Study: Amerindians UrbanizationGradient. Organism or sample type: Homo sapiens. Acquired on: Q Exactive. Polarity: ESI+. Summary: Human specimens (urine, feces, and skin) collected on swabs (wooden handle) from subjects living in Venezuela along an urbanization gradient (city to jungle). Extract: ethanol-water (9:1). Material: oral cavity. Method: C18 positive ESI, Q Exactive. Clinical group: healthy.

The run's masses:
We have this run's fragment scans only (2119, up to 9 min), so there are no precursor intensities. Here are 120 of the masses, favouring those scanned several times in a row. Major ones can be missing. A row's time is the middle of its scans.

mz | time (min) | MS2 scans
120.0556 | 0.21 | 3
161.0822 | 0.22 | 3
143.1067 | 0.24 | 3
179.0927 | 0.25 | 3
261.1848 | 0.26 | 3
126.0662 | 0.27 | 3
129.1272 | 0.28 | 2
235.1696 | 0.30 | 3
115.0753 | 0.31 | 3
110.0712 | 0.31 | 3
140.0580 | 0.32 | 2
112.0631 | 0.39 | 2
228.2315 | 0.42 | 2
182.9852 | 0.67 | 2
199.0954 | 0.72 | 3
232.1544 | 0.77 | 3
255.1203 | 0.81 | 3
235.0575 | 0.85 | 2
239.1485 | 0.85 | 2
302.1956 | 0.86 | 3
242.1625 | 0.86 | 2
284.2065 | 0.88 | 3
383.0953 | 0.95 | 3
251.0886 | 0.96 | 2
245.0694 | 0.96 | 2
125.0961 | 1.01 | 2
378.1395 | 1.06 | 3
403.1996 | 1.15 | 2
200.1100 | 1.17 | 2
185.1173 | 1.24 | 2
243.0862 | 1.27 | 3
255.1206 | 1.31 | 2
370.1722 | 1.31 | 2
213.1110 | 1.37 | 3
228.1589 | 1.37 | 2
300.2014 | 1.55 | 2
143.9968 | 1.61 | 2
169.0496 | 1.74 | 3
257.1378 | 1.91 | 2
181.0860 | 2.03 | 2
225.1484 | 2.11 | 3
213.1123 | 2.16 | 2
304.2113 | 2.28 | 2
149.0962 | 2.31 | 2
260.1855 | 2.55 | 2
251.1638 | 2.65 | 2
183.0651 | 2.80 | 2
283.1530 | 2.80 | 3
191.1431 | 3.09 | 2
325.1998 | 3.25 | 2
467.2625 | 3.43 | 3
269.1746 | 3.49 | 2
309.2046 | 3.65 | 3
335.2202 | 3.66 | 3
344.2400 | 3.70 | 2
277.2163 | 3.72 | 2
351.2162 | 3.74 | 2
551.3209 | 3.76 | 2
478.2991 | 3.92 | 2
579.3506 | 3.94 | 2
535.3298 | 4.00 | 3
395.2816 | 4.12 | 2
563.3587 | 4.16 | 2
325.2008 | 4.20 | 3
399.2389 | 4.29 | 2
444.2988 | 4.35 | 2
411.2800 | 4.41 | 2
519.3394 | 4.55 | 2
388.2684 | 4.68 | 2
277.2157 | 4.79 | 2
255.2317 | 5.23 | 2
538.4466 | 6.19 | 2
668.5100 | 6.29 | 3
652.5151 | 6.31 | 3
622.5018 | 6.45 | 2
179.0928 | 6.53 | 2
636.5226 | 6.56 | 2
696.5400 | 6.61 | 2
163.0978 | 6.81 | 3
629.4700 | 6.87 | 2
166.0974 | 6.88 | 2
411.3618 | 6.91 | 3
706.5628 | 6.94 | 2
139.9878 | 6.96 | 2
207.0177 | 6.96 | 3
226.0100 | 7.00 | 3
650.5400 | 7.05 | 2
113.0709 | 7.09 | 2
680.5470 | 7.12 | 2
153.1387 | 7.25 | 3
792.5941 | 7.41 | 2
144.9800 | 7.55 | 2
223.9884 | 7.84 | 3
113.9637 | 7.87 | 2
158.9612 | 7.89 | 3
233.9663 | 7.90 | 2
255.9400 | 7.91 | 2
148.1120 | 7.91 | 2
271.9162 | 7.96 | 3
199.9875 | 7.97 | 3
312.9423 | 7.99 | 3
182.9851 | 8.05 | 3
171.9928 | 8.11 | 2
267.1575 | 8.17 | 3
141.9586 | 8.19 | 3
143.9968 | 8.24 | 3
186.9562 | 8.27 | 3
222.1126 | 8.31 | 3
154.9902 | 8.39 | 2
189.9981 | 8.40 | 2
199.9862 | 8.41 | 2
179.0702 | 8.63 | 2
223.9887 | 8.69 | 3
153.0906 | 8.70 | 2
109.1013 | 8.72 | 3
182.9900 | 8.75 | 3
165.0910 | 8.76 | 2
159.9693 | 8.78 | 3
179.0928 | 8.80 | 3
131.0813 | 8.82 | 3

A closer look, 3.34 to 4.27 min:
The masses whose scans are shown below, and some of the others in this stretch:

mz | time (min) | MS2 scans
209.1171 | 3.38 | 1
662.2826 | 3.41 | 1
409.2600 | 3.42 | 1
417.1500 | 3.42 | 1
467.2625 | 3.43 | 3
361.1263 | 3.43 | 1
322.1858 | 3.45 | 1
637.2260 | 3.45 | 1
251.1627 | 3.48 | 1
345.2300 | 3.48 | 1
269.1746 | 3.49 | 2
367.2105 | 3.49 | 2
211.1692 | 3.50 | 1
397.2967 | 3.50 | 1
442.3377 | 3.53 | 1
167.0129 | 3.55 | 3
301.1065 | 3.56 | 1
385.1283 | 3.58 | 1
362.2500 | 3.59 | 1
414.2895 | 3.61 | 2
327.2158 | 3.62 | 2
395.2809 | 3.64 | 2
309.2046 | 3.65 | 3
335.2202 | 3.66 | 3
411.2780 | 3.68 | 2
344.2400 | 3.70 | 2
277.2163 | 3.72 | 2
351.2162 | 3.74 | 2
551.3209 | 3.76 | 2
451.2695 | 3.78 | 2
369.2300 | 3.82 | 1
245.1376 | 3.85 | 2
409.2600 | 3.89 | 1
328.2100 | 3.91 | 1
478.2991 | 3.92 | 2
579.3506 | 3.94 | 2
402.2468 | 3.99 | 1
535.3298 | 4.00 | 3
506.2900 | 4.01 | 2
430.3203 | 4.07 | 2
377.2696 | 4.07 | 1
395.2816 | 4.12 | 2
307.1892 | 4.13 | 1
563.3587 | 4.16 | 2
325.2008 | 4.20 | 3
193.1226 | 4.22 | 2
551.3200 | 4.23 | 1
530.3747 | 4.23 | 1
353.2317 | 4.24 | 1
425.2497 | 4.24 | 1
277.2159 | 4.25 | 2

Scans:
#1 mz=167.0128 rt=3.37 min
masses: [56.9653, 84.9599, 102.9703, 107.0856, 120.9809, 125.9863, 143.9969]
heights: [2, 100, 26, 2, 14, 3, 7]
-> Likely inorganic or metal-containing ion.

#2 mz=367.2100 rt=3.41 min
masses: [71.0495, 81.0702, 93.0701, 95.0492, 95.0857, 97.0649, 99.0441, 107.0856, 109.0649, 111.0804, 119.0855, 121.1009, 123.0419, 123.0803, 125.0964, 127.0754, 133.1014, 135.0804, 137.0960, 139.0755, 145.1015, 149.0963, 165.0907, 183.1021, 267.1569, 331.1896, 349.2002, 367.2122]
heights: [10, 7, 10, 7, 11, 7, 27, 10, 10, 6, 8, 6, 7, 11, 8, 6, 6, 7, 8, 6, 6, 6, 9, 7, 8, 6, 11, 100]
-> Ion C20H31O6+, likely [M+H]+ of C20H30O6; structure open.
Peaks: m/z 367.2122 precursor; m/z 349.2002 C20H29O5+ loss of H2O; m/z 331.1896 C20H27O4+ loss of 2 H2O; m/z 183.1021 C10H15O3+; m/z 165.0907 C10H13O2+; m/z 149.0963 C10H13O+; m/z 145.1015 C11H13+; m/z 139.0755 C8H11O2+; m/z 137.0960 C9H13O+; m/z 135.0804 C9H11O+; m/z 127.0754 C7H11O2+; m/z 119.0855 C9H11+; m/z 111.0804 C7H11O+; m/z 109.0649 C7H9O+; m/z 107.0856 C8H11+; m/z 99.0441 C5H7O2+; m/z 97.0649 C6H9O+; m/z 95.0857 C7H11+; m/z 95.0492 C6H7O+; m/z 93.0701 C7H9+; m/z 81.0702 C6H9+; m/z 71.0495 C4H7O+

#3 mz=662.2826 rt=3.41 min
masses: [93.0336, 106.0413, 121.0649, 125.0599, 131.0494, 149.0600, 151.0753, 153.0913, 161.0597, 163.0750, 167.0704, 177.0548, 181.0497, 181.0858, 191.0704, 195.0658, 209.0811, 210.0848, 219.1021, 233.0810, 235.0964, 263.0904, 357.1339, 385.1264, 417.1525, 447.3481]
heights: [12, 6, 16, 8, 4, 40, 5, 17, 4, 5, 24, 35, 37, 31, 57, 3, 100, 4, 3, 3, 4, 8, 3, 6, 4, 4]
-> Ion C33H44NO13+, likely [M+NH4]+ of C33H40O13; structure open.
Peaks: m/z 263.0904 C14H15O5+; m/z 209.0811 C11H13O4+; m/z 191.0704 C11H11O3+; m/z 181.0858 C10H13O3+; m/z 181.0497 C9H9O4+; m/z 177.0548 C10H9O3+; m/z 167.0704 C9H11O3+; m/z 163.0750 C10H11O2+; m/z 153.0913 C9H13O2+; m/z 151.0753 C9H11O2+; m/z 149.0600 C9H9O2+; m/z 125.0599 C7H9O2+; m/z 121.0649 C8H9O+; m/z 93.0336 C6H5O+

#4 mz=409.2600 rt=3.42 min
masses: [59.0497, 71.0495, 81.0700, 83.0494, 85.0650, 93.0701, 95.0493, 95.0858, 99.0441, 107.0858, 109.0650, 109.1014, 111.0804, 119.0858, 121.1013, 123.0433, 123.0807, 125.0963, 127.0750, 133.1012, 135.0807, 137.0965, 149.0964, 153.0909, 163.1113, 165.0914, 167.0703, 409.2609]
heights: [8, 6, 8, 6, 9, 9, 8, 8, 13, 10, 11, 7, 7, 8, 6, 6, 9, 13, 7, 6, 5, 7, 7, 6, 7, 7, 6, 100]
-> Ion formula probably C23H37O6+. The call may need more than this one scan.
Peaks: m/z 409.2609 precursor; m/z 167.0703 C9H11O3+; m/z 165.0914 C10H13O2+; m/z 163.1113 C11H15O+; m/z 153.0909 C9H13O2+; m/z 149.0964 C10H13O+; m/z 137.0965 C9H13O+; m/z 135.0807 C9H11O+; m/z 127.0750 C7H11O2+; m/z 123.0433 C7H7O2+; m/z 119.0858 C9H11+; m/z 111.0804 C7H11O+; m/z 109.1014 C8H13+; m/z 109.0650 C7H9O+; m/z 107.0858 C8H11+; m/z 99.0441 C5H7O2+; m/z 95.0858 C7H11+; m/z 95.0493 C6H7O+; m/z 93.0701 C7H9+; m/z 85.0650 C5H9O+; m/z 83.0494 C5H7O+; m/z 81.0700 C6H9+; m/z 71.0495 C4H7O+; m/z 59.0497 C3H7O+

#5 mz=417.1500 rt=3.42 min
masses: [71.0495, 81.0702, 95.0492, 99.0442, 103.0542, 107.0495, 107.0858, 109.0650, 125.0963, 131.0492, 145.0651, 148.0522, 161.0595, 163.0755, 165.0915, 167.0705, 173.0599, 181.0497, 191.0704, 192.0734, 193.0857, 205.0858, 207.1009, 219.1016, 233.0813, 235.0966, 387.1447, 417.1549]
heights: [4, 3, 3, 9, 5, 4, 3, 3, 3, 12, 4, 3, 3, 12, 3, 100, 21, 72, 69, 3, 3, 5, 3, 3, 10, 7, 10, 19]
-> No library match. No confident formula. Low-mass fragments fit 103.0542 C8H7+, 99.0442 C5H7O2+.

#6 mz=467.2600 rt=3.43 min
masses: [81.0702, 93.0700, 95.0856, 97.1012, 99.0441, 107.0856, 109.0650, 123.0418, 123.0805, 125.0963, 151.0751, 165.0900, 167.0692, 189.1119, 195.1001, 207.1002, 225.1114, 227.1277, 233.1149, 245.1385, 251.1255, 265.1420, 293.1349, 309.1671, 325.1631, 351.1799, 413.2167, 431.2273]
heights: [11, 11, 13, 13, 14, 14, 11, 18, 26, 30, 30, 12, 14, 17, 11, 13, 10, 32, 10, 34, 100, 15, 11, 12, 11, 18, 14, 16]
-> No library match. No confident formula. Low-mass fragments fit 109.0650 C7H9O+, 107.0856 C8H11+, 99.0441 C5H7O2+, 97.1012 C7H13+, 95.0856 C7H11+, 93.0700 C7H9+, 81.0702 C6H9+.

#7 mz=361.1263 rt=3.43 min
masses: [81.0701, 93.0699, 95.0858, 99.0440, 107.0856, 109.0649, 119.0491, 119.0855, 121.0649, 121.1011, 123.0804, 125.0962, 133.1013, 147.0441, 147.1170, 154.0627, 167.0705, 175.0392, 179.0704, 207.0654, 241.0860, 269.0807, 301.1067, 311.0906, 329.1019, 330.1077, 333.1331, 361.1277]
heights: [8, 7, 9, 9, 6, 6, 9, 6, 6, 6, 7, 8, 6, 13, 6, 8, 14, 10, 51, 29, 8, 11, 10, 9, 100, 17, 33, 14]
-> Ion C19H21O7+, likely [M+H]+ of C19H20O7; structure open.
Peaks: m/z 361.1277 precursor; m/z 333.1331 C18H21O6+ loss of CO; m/z 329.1019 C18H17O6+ loss of CH4O; m/z 311.0906 C18H15O5+; m/z 301.1067 C17H17O5+ loss of C2H4O2; m/z 269.0807 C16H13O4+ loss of C3H8O3; m/z 241.0860 C15H13O3+; m/z 207.0654 C11H11O4+; m/z 179.0704 C10H11O3+; m/z 175.0392 C10H7O3+; m/z 167.0705 C9H11O3+; m/z 147.1170 C11H15+; m/z 147.0441 C9H7O2+; m/z 121.0649 C8H9O+; m/z 119.0855 C9H11+; m/z 119.0491 C8H7O+; m/z 109.0649 C7H9O+; m/z 107.0856 C8H11+; m/z 99.0440 C5H7O2+; m/z 95.0858 C7H11+; m/z 93.0699 C7H9+; m/z 81.0701 C6H9+

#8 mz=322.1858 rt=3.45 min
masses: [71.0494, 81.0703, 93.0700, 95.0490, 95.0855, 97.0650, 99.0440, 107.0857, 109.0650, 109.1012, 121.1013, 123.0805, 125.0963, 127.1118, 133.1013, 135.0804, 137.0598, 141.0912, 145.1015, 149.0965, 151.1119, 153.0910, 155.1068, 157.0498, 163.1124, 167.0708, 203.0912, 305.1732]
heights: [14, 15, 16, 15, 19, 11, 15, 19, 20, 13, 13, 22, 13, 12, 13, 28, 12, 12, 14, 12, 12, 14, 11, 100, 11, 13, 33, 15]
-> Ion C14H28NO7+, likely [M+NH4]+ of C14H24O7; structure open. A better scan would help confirm this.
Peaks: m/z 203.0912 C9H15O5+; m/z 167.0708 C9H11O3+; m/z 163.1124 C11H15O+; m/z 157.0498 C7H9O4+; m/z 155.1068 C9H15O2+; m/z 153.0910 C9H13O2+; m/z 151.1119 C10H15O+; m/z 149.0965 C10H13O+; m/z 145.1015 C11H13+; m/z 141.0912 C8H13O2+; m/z 137.0598 C8H9O2+; m/z 135.0804 C9H11O+; m/z 127.1118 C8H15O+; m/z 109.1012 C8H13+; m/z 109.0650 C7H9O+; m/z 107.0857 C8H11+; m/z 99.0440 C5H7O2+; m/z 97.0650 C6H9O+; m/z 95.0855 C7H11+; m/z 95.0490 C6H7O+; m/z 93.0700 C7H9+; m/z 81.0703 C6H9+; m/z 71.0494 C4H7O+

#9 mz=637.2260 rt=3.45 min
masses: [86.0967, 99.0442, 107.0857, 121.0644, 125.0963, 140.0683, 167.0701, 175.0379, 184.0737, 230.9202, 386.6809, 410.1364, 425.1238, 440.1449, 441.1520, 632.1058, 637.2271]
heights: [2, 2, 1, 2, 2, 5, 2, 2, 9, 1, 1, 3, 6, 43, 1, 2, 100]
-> [M+Na]+ of C32H38O12; a weak lead is COc1ccc(C(O)C(CO)Oc2c(OC)cc(C3OCC4C(c5cc(OC)c(O)c(OC)c5)OCC34)cc2OC)cc1O or something close to it. Likely class: Furanoid lignans.
Peaks: m/z 637.2271 precursor; m/z 425.1238 C23H21O8+; m/z 167.0701 C9H11O3+; m/z 121.0644 C8H9O+

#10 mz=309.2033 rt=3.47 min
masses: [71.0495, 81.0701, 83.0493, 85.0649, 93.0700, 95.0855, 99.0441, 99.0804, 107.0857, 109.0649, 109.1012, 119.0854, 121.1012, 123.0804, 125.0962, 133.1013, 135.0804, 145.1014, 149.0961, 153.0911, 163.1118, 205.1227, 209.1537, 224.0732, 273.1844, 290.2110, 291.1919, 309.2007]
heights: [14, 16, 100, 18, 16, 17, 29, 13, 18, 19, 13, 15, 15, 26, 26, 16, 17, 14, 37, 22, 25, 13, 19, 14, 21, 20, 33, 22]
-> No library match. Candidate ion formulas, none certain: C16H30NaO4+, score 0.18. Precursor loses H2O to 291.1919. Low-mass fragments fit 109.1012 C8H13+, 109.0649 C7H9O+, 107.0857 C8H11+, 99.0804 C6H11O+, 99.0441 C5H7O2+, 95.0855 C7H11+, 93.0700 C7H9+, 85.0649 C5H9O+, 83.0493 C5H7O+, 81.0701 C6H9+, 71.0495 C4H7O+.

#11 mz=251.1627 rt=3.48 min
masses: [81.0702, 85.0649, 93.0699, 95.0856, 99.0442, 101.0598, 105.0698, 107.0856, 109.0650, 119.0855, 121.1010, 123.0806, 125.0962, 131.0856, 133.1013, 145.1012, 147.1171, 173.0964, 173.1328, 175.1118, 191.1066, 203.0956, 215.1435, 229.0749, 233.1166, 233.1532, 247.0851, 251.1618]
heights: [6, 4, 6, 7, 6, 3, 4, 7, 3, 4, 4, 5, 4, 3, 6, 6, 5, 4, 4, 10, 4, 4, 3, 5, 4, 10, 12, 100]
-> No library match. No confident formula. Precursor loses H2O to 233.1532. Low-mass fragments fit 173.1328 C13H17+, 147.1171 C11H15+, 145.1012 C11H13+, 131.0856 C10H11+, 119.0855 C9H11+, 109.0650 C7H9O+, 107.0856 C8H11+, 105.0698 C8H9+, 101.0598 C5H9O2+, 99.0442 C5H7O2+, 95.0856 C7H11+, 93.0699 C7H9+, 85.0649 C5H9O+, 81.0702 C6H9+.

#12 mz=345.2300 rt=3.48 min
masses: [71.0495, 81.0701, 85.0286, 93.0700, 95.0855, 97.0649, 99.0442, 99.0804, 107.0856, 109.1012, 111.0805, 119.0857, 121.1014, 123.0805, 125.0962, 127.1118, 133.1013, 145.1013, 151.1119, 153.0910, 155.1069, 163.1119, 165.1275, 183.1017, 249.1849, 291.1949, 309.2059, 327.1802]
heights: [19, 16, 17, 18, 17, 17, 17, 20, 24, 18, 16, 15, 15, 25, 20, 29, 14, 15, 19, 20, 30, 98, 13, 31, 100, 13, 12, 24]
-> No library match. No confident formula. Low-mass fragments fit 165.1275 C11H17O+, 155.1069 C9H15O2+, 151.1119 C10H15O+, 145.1013 C11H13+, 127.1118 C8H15O+, 119.0857 C9H11+, 111.0805 C7H11O+, 109.1012 C8H13+, 107.0856 C8H11+, 99.0804 C6H11O+, 99.0442 C5H7O2+, 97.0649 C6H9O+, 95.0855 C7H11+, 93.0700 C7H9+, 85.0286 C4H5O2+, 81.0701 C6H9+, 71.0495 C4H7O+.

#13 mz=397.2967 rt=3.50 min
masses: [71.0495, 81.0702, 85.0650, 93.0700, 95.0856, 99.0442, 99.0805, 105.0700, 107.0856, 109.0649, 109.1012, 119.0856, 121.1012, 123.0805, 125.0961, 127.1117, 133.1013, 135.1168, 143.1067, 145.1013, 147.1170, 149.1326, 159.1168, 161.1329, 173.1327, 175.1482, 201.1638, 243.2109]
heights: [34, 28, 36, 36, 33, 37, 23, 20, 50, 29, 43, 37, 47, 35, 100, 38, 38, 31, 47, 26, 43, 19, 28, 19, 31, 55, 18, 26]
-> Formula C23H40O5 ([M+H]+), rings plus double bonds: 4. No structure assigned.
Peaks: m/z 201.1638 C15H21+; m/z 175.1482 C13H19+; m/z 173.1327 C13H17+; m/z 161.1329 C12H17+; m/z 159.1168 C12H15+; m/z 149.1326 C11H17+; m/z 147.1170 C11H15+; m/z 145.1013 C11H13+; m/z 143.1067 C8H15O2+; m/z 135.1168 C10H15+; m/z 127.1117 C8H15O+; m/z 119.0856 C9H11+; m/z 109.1012 C8H13+; m/z 109.0649 C7H9O+; m/z 107.0856 C8H11+; m/z 105.0700 C8H9+; m/z 99.0805 C6H11O+; m/z 99.0442 C5H7O2+; m/z 95.0856 C7H11+; m/z 93.0700 C7H9+; m/z 85.0650 C5H9O+; m/z 81.0702 C6H9+; m/z 71.0495 C4H7O+

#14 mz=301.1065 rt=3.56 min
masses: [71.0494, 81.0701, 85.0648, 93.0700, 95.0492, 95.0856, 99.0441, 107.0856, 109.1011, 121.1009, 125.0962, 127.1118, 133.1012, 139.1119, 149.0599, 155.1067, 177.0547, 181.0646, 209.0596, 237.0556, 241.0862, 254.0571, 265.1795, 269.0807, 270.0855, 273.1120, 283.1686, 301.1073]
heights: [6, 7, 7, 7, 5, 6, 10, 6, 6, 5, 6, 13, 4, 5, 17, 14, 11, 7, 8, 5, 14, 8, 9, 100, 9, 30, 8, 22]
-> The ion is C17H17O5+.
Peaks: m/z 301.1073 precursor; m/z 273.1120 C16H17O4+ loss of CO; m/z 269.0807 C16H13O4+ loss of CH4O; m/z 241.0862 C15H13O3+ loss of C2H4O2; m/z 237.0556 C15H9O3+; m/z 209.0596 C14H9O2+ loss of C3H8O3; m/z 181.0646 C13H9O+; m/z 177.0547 C10H9O3+; m/z 149.0599 C9H9O2+; m/z 107.0856 C8H11+; m/z 99.0441 C5H7O2+; m/z 95.0856 C7H11+; m/z 95.0492 C6H7O+; m/z 93.0700 C7H9+; m/z 85.0648 C5H9O+; m/z 81.0701 C6H9+; m/z 71.0494 C4H7O+

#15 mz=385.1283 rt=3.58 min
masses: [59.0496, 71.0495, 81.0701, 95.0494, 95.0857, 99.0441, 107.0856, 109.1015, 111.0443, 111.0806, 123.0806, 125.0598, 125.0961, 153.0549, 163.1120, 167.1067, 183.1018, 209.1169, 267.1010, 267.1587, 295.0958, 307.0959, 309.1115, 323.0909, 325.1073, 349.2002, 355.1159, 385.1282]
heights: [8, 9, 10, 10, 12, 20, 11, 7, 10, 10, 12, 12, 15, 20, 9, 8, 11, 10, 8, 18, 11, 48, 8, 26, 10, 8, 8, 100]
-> Ion formula probably C21H21O7+.
Peaks: m/z 385.1282 precursor; m/z 325.1073 C19H17O5+ loss of C2H4O2; m/z 323.0909 C19H15O5+ loss of C2H6O2; m/z 309.1115 C19H17O4+ loss of C2H4O3; m/z 307.0959 C19H15O4+ loss of C2H6O3; m/z 295.0958 C18H15O4+ loss of C3H6O3; m/z 267.1010 C17H15O3+; m/z 183.1018 C10H15O3+; m/z 167.1067 C10H15O2+; m/z 163.1120 C11H15O+; m/z 153.0549 C8H9O3+; m/z 125.0598 C7H9O2+; m/z 111.0806 C7H11O+; m/z 111.0443 C6H7O2+; m/z 109.1015 C8H13+; m/z 107.0856 C8H11+; m/z 99.0441 C5H7O2+; m/z 95.0857 C7H11+; m/z 95.0494 C6H7O+; m/z 81.0701 C6H9+; m/z 71.0495 C4H7O+; m/z 59.0496 C3H7O+

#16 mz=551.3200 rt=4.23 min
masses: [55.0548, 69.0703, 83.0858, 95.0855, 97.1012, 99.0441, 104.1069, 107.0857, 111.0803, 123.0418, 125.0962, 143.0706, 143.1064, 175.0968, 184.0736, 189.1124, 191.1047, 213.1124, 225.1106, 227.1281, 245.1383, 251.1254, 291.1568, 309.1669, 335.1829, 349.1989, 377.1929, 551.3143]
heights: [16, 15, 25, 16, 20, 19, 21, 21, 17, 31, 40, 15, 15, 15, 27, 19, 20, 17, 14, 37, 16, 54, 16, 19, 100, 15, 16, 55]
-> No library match. No confident formula. Low-mass fragments fit 143.0706 C7H11O3+, 107.0857 C8H11+, 104.1069 C5H14NO+, 99.0441 C5H7O2+, 97.1012 C7H13+, 95.0855 C7H11+, 83.0858 C6H11+, 69.0703 C5H9+, 55.0548 C4H7+. Commonly read as 104.1069 (choline), though other structures fit.

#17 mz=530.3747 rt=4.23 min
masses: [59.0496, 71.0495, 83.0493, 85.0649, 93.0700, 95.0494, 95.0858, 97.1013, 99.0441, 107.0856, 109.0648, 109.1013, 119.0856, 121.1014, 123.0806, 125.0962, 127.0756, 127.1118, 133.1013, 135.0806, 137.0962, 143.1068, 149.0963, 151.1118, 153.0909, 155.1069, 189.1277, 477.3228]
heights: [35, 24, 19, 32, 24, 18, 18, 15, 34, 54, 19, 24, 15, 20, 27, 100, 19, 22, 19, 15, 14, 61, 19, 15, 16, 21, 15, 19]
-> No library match. Candidate ion formulas, none certain: C32H53NO3P+, score 0.08. Low-mass fragments fit 155.1069 C9H15O2+, 151.1118 C10H15O+, 149.0963 C10H13O+, 143.1068 C8H15O2+, 137.0962 C9H13O+, 135.0806 C9H11O+, 127.1118 C8H15O+, 127.0756 C7H11O2+, 119.0856 C9H11+, 109.1013 C8H13+, 109.0648 C7H9O+, 107.0856 C8H11+, 99.0441 C5H7O2+, 97.1013 C7H13+, 95.0858 C7H11+, 95.0494 C6H7O+, 93.0700 C7H9+, 85.0649 C5H9O+, 83.0493 C5H7O+, 71.0495 C4H7O+, 59.0496 C3H7O+.

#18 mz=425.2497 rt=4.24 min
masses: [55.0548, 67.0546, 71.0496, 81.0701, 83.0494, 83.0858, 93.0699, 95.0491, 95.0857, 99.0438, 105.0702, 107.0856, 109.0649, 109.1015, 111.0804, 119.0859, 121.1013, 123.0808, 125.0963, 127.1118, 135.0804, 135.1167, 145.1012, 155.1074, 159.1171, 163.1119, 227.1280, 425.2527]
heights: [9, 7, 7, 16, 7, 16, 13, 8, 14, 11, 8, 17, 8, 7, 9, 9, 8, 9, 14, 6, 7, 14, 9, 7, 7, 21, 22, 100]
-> Ion formula probably C21H38NaO7+. A better scan would help confirm this.
Peaks: m/z 425.2527 precursor; m/z 227.1280 C12H19O4+; m/z 163.1119 C11H15O+; m/z 159.1171 C12H15+; m/z 155.1074 C9H15O2+; m/z 145.1012 C11H13+; m/z 135.1167 C10H15+; m/z 135.0804 C9H11O+; m/z 127.1118 C8H15O+; m/z 119.0859 C9H11+; m/z 111.0804 C7H11O+; m/z 109.1015 C8H13+; m/z 109.0649 C7H9O+; m/z 107.0856 C8H11+; m/z 105.0702 C8H9+; m/z 99.0438 C5H7O2+; m/z 95.0857 C7H11+; m/z 95.0491 C6H7O+; m/z 93.0699 C7H9+; m/z 83.0858 C6H11+; m/z 83.0494 C5H7O+; m/z 81.0701 C6H9+; m/z 71.0496 C4H7O+; m/z 67.0546 C5H7+; m/z 55.0548 C4H7+

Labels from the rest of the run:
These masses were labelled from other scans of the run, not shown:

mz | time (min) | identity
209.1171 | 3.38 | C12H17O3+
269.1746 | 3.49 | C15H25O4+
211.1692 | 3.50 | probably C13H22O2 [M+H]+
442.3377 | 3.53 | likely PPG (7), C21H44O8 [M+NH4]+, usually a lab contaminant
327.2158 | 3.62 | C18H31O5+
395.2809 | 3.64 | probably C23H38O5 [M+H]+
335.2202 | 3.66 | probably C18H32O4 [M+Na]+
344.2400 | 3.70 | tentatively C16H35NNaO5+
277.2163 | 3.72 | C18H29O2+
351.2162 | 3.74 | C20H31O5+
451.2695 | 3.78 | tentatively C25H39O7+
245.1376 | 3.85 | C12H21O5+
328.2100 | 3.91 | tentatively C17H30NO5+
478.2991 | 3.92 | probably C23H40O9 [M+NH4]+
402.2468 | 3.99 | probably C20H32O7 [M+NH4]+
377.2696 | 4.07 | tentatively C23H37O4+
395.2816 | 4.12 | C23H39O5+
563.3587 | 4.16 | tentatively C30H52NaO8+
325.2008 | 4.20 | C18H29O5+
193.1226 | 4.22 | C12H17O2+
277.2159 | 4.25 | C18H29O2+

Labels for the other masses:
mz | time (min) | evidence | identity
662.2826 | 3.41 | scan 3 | probably C33H40O13 [M+NH4]+
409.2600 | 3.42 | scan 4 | tentatively C23H37O6+
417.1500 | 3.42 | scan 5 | unlabelled
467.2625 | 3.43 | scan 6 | unlabelled
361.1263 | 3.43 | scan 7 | probably C19H20O7 [M+H]+
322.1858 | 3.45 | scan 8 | probably C14H24O7 [M+NH4]+
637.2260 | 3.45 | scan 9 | tentatively COc1ccc(C(O)C(CO)Oc2c(OC)cc(C3OCC4C(c5cc(OC)c(O)c(OC)c5)OCC34)cc2OC)cc1O or an isomer, C32H38O12 [M+Na]+
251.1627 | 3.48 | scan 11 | unlabelled
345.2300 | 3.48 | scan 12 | unlabelled
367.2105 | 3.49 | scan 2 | probably C20H30O6 [M+H]+
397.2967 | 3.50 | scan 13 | probably C23H40O5 [M+H]+
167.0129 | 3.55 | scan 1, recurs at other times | probably an inorganic or metal-containing ion (perhaps background, or a peak's tail)
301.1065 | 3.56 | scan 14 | C17H17O5+
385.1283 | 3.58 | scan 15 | tentatively C21H21O7+
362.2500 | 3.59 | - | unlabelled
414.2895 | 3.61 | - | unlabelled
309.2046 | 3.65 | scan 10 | unlabelled
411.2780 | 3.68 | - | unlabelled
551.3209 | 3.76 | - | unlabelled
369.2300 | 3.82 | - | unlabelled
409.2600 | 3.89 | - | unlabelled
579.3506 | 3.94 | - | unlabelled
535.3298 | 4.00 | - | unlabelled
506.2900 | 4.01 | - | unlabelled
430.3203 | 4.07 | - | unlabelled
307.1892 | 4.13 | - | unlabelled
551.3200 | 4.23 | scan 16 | unlabelled
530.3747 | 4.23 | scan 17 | unlabelled
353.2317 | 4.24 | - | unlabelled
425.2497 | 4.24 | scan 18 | tentatively C21H38NaO7+